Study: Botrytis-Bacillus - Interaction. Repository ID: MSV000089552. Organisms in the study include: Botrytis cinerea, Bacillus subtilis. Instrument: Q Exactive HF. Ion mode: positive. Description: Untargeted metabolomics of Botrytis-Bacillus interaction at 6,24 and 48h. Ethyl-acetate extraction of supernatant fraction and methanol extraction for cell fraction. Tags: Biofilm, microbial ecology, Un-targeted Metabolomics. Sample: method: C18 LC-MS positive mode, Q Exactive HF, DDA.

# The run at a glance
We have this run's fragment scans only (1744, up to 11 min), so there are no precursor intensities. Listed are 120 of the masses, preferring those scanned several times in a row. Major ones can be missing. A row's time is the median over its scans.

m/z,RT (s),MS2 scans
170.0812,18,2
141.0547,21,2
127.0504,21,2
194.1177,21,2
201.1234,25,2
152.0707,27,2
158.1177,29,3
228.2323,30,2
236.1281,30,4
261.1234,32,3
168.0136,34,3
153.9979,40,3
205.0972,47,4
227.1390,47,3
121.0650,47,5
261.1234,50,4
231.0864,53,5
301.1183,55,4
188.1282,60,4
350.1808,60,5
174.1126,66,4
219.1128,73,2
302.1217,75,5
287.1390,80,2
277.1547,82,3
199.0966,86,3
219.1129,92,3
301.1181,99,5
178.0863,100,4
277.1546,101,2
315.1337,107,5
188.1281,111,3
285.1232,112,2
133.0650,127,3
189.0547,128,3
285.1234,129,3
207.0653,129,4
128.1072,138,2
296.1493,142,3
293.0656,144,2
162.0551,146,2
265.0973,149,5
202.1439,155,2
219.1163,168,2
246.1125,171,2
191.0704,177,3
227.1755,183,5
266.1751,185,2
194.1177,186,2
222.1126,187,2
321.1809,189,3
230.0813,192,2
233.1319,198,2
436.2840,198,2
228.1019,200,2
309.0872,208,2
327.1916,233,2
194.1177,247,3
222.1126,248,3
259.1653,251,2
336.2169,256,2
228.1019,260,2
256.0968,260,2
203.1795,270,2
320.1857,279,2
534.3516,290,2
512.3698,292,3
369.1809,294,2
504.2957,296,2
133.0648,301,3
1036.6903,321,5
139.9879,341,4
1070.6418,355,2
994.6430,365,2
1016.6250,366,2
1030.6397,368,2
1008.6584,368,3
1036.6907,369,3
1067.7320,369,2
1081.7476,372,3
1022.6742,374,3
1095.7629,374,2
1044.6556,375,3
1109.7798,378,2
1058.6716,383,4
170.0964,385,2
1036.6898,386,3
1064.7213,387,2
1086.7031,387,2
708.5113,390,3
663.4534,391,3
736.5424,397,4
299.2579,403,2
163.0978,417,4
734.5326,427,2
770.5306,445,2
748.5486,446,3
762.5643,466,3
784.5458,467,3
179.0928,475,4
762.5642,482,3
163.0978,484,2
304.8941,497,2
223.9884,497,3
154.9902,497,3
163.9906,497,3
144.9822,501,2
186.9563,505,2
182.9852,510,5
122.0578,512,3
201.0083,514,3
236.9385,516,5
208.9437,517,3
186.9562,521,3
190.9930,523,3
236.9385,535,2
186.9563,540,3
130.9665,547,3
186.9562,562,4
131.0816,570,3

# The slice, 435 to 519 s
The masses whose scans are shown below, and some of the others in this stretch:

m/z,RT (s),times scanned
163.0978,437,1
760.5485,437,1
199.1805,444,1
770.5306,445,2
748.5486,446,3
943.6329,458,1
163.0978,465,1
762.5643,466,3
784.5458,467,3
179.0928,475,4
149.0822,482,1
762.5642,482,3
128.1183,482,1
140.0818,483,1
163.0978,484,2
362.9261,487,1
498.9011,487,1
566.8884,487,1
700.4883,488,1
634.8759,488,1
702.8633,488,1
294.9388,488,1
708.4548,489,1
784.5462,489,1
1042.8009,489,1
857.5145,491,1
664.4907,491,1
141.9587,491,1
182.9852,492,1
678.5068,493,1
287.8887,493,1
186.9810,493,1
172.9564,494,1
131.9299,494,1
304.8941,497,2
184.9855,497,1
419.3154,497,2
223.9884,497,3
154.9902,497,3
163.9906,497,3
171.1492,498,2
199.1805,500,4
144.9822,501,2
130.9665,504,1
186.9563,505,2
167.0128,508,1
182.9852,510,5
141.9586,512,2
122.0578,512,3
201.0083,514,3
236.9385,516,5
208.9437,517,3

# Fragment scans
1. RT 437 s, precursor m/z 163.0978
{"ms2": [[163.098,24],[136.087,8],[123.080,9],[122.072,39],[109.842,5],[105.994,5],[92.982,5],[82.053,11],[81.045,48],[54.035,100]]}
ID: Composition C8H11N4+; not identified further. (p = 1.00).
Assigned peaks:
- 54.035 C3H4N+
- 81.045 C4H5N2+
- 122.072 C6H8N3+
- 136.087 C7H10N3+
- 163.098 precursor

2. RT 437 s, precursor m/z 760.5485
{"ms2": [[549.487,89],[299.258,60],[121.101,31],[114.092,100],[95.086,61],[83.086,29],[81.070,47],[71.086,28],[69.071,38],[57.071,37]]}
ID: Ion formula probably C41H79NO9P+. (p = 0.77). Likely class: Glycerophospholipids.
Assigned peaks:
- 57.071 C4H9+
- 69.071 C5H9+
- 71.086 C5H11+
- 81.070 C6H9+
- 83.086 C6H11+
- 95.086 C7H11+
- 121.101 C9H13+
- 299.258 C18H35O3+
- 549.487 C35H65O4+

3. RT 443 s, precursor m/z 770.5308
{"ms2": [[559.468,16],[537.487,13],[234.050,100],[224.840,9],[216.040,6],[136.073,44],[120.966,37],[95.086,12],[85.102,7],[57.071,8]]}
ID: By mass alone: 95.086 C7H11+, 85.102 C6H13+, 57.071 C4H9+. No formula scored well. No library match.

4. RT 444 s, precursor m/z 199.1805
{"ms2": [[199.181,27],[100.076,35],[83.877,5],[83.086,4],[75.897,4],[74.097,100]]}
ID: Likely formula C11H22N2O ([M+H]+, ion C11H23N2O+). (p = 0.95). Likely class: Organic carbonic acids and derivatives.
Assigned peaks:
- 74.097 C4H12N+
- 83.086 C6H11+
- 100.076 C5H10NO+
- 199.181 precursor
Structure candidates for C11H22N2O [M+H]+, most likely first:
- 0.20 3-cyclohexyl-1,1-diethylurea, CCN(CC)C(=O)NC1CCCCC1
- 0.80 other

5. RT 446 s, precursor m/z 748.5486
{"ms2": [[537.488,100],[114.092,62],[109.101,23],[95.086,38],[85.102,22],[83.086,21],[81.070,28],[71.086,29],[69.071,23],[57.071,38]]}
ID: Ion formula probably C40H79NO9P+. (p = 0.53).
Assigned peaks:
- 57.071 C4H9+
- 69.071 C5H9+
- 71.086 C5H11+
- 81.070 C6H9+
- 83.086 C6H11+
- 85.102 C6H13+
- 95.086 C7H11+
- 109.101 C8H13+
- 114.092 C6H12NO+
- 537.488 C34H65O4+

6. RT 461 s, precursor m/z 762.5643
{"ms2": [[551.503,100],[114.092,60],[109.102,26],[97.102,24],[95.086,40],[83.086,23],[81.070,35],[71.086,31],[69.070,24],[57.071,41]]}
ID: Likely formula C41H80NO9P ([M+H]+, ion C41H81NO9P+). (p = 0.99). Likely class: Glycerophospholipids.
Assigned peaks:
- 57.071 C4H9+
- 69.070 C5H9+
- 71.086 C5H11+
- 81.070 C6H9+
- 83.086 C6H11+
- 95.086 C7H11+
- 97.102 C7H13+
- 109.102 C8H13+
- 114.092 C6H12NO+
- 551.503 C35H67O4+
Structure candidates for C41H80NO9P [M+H]+, most likely first:
- 0.44 CCCCCCCCCCCCCCCC(=O)OCC(COP(=O)(O)OCCNC(=O)CCC)OC(=O)CCCCCCCCCCCCCCC
- 0.03 CCCCCCCCCCCCCCCCC(=O)OCC(COP(=O)(O)OCCNC(C)=O)OC(=O)CCCCCCCCCCCCCCCC
- 0.53 other

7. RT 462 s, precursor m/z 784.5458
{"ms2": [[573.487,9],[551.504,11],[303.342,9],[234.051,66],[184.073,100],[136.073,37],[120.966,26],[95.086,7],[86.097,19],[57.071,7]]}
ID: Appears at about the same time as scan 6, and together they fit one molecule, C41H80NO9P, as [M+H]+ there and [M+Na]+ here. So this ion is probably C41H80NNaO9P+.
Assigned peaks:
- 57.071 C4H9+
- 86.097 C5H12N+
- 95.086 C7H11+
- 136.073 C6H11NNaO+
- 234.051 C6H14NNaO5P+
- 551.504 C35H67O4+

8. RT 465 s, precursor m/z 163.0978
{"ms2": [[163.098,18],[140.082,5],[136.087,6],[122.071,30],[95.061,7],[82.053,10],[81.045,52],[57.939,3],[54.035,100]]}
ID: Composition C8H11N4+; not identified further. (p = 1.00).
Assigned peaks:
- 54.035 C3H4N+
- 81.045 C4H5N2+
- 95.061 C5H7N2+
- 122.071 C6H8N3+
- 136.087 C7H10N3+
- 163.098 precursor

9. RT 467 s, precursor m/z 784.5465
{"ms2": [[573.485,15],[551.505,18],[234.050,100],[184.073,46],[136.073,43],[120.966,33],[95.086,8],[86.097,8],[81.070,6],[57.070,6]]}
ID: Comes out with scan 6, and the two masses fit one molecule, C41H80NO9P, as [M+H]+ there and [M+Na]+ here. Tentatively CCCCCCCCCCCCCCC(=O)OCC(COP(=O)(O)OCCNC(=O)CCCCC)OC(=O)CCCCCCCCCCCCCC or a related isomer (C41H80NO9P, [M+Na]+). Another ion of the same compound would help confirm this. (p = 0.52).
Assigned peaks:
- 57.070 C4H9+
- 81.070 C6H9+
- 86.097 C5H12N+
- 95.086 C7H11+
- 136.073 C6H11NNaO+
- 234.050 C6H14NNaO5P+
- 551.505 C35H67O4+
- 573.485 C35H66NaO4+

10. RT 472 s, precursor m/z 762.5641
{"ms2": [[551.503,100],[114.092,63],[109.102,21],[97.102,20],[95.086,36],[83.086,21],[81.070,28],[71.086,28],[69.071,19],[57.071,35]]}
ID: Elutes with scan 9, and together they fit one molecule, C41H80NO9P, as [M+Na]+ there and [M+H]+ here. So this ion is probably C41H81NO9P+.
Assigned peaks:
- 57.071 C4H9+
- 69.071 C5H9+
- 71.086 C5H11+
- 81.070 C6H9+
- 83.086 C6H11+
- 95.086 C7H11+
- 97.102 C7H13+
- 109.102 C8H13+
- 114.092 C6H12NO+
- 551.503 C35H67O4+

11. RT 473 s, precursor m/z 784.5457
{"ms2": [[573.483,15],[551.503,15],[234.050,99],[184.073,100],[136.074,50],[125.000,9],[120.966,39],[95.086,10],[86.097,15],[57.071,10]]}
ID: Appears at about the same time as scan 6, and together they fit one molecule, C41H80NO9P, as [M+H]+ there and [M+Na]+ here. That would make the ion C41H80NNaO9P+.
Assigned peaks:
- 57.071 C4H9+
- 86.097 C5H12N+
- 95.086 C7H11+
- 136.074 C6H11NNaO+
- 234.050 C6H14NNaO5P+

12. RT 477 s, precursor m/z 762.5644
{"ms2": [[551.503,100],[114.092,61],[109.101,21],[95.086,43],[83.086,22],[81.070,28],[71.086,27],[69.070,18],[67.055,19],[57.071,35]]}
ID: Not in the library, but it fragments like *OCC(COP(=O)(O)OCCN(C)C)O* with * = 2 chains, 32:0 in total offset by +42.0106 = +C2H2O. So [M+H]+ of C41H80NO9P.
Assigned peaks:
- 57.071 C4H9+
- 67.055 C5H7+
- 69.070 C5H9+
- 71.086 C5H11+
- 81.070 C6H9+
- 83.086 C6H11+
- 95.086 C7H11+
- 109.101 C8H13+
- 114.092 C6H12NO+
- 551.503 C35H67O4+

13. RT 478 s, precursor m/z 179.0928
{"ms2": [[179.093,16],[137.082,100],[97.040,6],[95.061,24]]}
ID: Composition C8H11N4O+; not identified further. (p = 0.98).
Assigned peaks:
- 95.061 C5H7N2+
- 97.040 C4H5N2O+
- 137.082 C6H9N4+
- 179.093 precursor
Structure candidates for C8H10N4O [M+H]+, most likely first:
- 0.05 5-methyl-3-[(5-methylpyrazol-1-yl)methyl]-1,2,4-oxadiazole, Cc1nc(Cn2nccc2C)no1
- 0.05 5-methyl-3-[(4-methylpyrazol-1-yl)methyl]-1,2,4-oxadiazole, Cc1cnn(Cc2noc(C)n2)c1
- 0.90 other

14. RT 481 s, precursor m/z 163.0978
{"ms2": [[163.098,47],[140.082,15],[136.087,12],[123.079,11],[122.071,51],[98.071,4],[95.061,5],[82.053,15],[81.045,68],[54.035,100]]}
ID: Composition C8H11N4+; not identified further. (p = 1.00).
Assigned peaks:
- 54.035 C3H4N+
- 81.045 C4H5N2+
- 95.061 C5H7N2+
- 98.071 C4H8N3+
- 122.071 C6H8N3+
- 123.079 C6H9N3+•
- 136.087 C7H10N3+
- 163.098 precursor

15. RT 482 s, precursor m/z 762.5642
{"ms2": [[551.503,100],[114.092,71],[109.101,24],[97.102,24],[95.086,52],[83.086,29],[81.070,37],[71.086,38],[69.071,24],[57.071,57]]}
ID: Level 3: related to *OCC(COP(=O)(O)OCCN(C)C)O* with * = 2 chains, 32:0 in total, with +C2H2O (+42.0106 Da). Likely C41H80NO9P, observed as [M+H]+. The scaffold is a hypothesis.
Assigned peaks:
- 57.071 C4H9+
- 69.071 C5H9+
- 71.086 C5H11+
- 81.070 C6H9+
- 83.086 C6H11+
- 95.086 C7H11+
- 97.102 C7H13+
- 109.101 C8H13+
- 114.092 C6H12NO+
- 551.503 C35H67O4+

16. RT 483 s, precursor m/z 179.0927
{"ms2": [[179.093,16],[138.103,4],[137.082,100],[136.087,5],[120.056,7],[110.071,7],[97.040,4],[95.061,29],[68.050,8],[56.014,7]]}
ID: Composition C8H11N4O+; not identified further. (p = 1.00).
Assigned peaks:
- 56.014 C2H2NO+
- 68.050 C4H6N+
- 95.061 C5H7N2+
- 97.040 C4H5N2O+
- 110.071 C5H8N3+
- 120.056 C6H6N3+
- 136.087 C7H10N3+
- 137.082 C6H9N4+
- 179.093 precursor

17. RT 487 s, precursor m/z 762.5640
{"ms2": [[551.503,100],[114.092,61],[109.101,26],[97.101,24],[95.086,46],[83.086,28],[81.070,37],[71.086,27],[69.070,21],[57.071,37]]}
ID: Likely formula C41H80NO9P ([M+H]+, ion C41H81NO9P+). (p = 0.99).
Assigned peaks:
- 57.071 C4H9+
- 69.070 C5H9+
- 71.086 C5H11+
- 81.070 C6H9+
- 83.086 C6H11+
- 95.086 C7H11+
- 97.101 C7H13+
- 109.101 C8H13+
- 114.092 C6H12NO+
- 551.503 C35H67O4+
Structure candidates for C41H80NO9P [M+H]+, most likely first:
- 0.44 CCCCCCCCCCCCCCCC(=O)OCC(COP(=O)(O)OCCNC(=O)CCC)OC(=O)CCCCCCCCCCCCCCC
- 0.03 CCCCCCCCCCCCCCCCC(=O)OCC(COP(=O)(O)OCCNC(C)=O)OC(=O)CCCCCCCCCCCCCCCC
- 0.53 other

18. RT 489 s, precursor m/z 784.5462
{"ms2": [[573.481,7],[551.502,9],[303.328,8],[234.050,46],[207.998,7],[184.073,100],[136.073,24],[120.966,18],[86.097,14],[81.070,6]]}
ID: Composition C41H80NNaO9P+; not identified further. (p = 0.97). Likely class: Glycerophospholipids. Another ion of the same compound would help confirm this.
Assigned peaks:
- 81.070 C6H9+
- 86.097 C5H12N+
- 136.073 C6H11NNaO+
- 207.998 C3H8NNaO6P+
- 234.050 C6H14NNaO5P+
- 551.502 C33H68NaO4+

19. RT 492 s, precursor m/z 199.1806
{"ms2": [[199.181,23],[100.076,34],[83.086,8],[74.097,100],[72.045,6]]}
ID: Likely formula C11H22N2O ([M+H]+, ion C11H23N2O+). (p = 0.96). Likely class: Organic carbonic acids and derivatives.
Assigned peaks:
- 72.045 C3H6NO+
- 74.097 C4H12N+
- 83.086 C6H11+
- 100.076 C5H10NO+
- 199.181 precursor
Structure candidates for C11H22N2O [M+H]+, most likely first:
- 0.20 3-cyclohexyl-1,1-diethylurea, CCN(CC)C(=O)NC1CCCCC1
- 0.80 other

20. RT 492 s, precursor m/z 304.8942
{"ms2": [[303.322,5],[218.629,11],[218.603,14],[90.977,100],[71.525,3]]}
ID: Reads as inorganic or metal-containing ion. This scan alone may not settle the call. (p = 0.75)

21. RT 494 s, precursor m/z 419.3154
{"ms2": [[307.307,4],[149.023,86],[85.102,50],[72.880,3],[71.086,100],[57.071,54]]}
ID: Composition C26H43O4+; not identified further. (p = 1.00). Likely class: Benzene and substituted derivatives.
Assigned peaks:
- 57.071 C4H9+
- 71.086 C5H11+
- 85.102 C6H13+
- 149.023 C8H5O3+

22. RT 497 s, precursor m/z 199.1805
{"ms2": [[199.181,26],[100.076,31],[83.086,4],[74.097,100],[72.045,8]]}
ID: Likely formula C11H22N2O ([M+H]+, ion C11H23N2O+). (p = 0.96). Likely class: Organic carbonic acids and derivatives.
Assigned peaks:
- 72.045 C3H6NO+
- 74.097 C4H12N+
- 83.086 C6H11+
- 100.076 C5H10NO+
- 199.181 precursor
Structure candidates for C11H22N2O [M+H]+, most likely first:
- 0.20 3-cyclohexyl-1,1-diethylurea, CCN(CC)C(=O)NC1CCCCC1
- 0.80 other

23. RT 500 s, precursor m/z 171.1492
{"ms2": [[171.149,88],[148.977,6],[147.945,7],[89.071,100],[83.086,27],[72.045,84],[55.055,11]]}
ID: Likely formula C9H18N2O ([M+H]+, ion C9H19N2O+). (p = 0.90).
Assigned peaks:
- 55.055 C4H7+
- 72.045 C3H6NO+
- 83.086 C6H11+
- 89.071 C3H9N2O+
- 171.149 precursor
Structure candidates for C9H18N2O [M+H]+, most likely first:
- 0.28 3-Cyclohexyl-1,1-dimethylurea, CN(C)C(=O)NC1CCCCC1
- 0.72 other

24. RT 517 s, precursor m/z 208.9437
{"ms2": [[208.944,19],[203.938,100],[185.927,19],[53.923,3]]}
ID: Reads as inorganic or metal-containing ion. This scan alone may not settle the call. (p = 0.78)

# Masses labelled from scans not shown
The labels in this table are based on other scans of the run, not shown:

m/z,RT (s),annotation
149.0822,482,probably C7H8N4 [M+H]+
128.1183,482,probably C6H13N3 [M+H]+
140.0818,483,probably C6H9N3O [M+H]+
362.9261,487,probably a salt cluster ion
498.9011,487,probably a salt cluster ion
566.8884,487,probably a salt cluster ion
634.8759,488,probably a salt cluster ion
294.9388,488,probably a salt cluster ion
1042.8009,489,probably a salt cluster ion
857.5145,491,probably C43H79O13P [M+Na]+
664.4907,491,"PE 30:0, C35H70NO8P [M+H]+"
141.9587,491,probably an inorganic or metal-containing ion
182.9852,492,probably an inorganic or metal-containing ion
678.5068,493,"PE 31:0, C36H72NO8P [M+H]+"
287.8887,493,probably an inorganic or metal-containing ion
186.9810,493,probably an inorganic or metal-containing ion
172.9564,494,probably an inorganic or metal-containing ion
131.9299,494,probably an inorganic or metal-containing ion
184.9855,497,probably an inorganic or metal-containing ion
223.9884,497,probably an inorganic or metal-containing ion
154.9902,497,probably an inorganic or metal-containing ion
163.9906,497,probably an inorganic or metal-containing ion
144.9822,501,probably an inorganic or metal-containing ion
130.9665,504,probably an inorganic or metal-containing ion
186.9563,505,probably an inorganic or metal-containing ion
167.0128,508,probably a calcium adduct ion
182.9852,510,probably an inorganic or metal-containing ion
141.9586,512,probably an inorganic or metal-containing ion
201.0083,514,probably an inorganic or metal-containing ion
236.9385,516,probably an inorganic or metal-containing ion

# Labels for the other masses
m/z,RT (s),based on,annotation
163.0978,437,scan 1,C8H11N4+
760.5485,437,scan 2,tentatively C41H79NO9P+
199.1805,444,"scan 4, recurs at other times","probably C11H22N2O [M+H]+ (perhaps background, or a peak's tail)"
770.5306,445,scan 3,not assigned
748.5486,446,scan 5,tentatively C40H79NO9P+
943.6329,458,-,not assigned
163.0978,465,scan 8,C8H11N4+
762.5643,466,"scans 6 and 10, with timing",probably [M+H]+ of the molecule that gives 784.5458 (C41H80NO9P)
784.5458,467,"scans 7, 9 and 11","tentatively CCCCCCCCCCCCCCC(=O)OCC(COP(=O)(O)OCCNC(=O)CCCCC)OC(=O)CCCCCCCCCCCCCC or an isomer, C41H80NO9P [M+Na]+"
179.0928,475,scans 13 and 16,C8H11N4O+
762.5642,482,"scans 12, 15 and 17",probably C41H80NO9P [M+H]+
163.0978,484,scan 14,C8H11N4+
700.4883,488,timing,probably [M+Na]+ of the molecule that gives 678.5068 (PE 31:0)
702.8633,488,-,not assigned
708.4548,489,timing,probably [M+2Na-H]+ of the molecule that gives 664.4907 (PE 30:0)
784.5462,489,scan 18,probably C41H80NNaO9P+
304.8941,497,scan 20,probably an inorganic or metal-containing ion
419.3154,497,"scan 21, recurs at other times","C26H43O4+ (perhaps background, or a peak's tail)"
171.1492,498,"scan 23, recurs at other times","probably C9H18N2O [M+H]+ (perhaps background, or a peak's tail)"
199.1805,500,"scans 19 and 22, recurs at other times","probably C11H22N2O [M+H]+ (perhaps background, or a peak's tail)"
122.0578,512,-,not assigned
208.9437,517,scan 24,probably an inorganic or metal-containing ion

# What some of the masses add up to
- At 467 s, 2 masses probably come from one molecule, tentatively CCCCCCCCCCCCCCC(=O)OCC(COP(=O)(O)OCCNC(=O)CCCCC)OC(=O)CCCCCCCCCCCCCC or an isomer (C41H80NO9P): 784.5458 [M+Na]+ and 762.5643 [M+H]+.
- At 491 s, 2 masses probably come from one molecule, PE 30:0 (C35H70NO8P): 664.4907 [M+H]+ and 708.4548 [M+2Na-H]+.
- At 493 s, 2 masses probably come from one molecule, PE 31:0 (C36H72NO8P): 678.5068 [M+H]+ and 700.4883 [M+Na]+.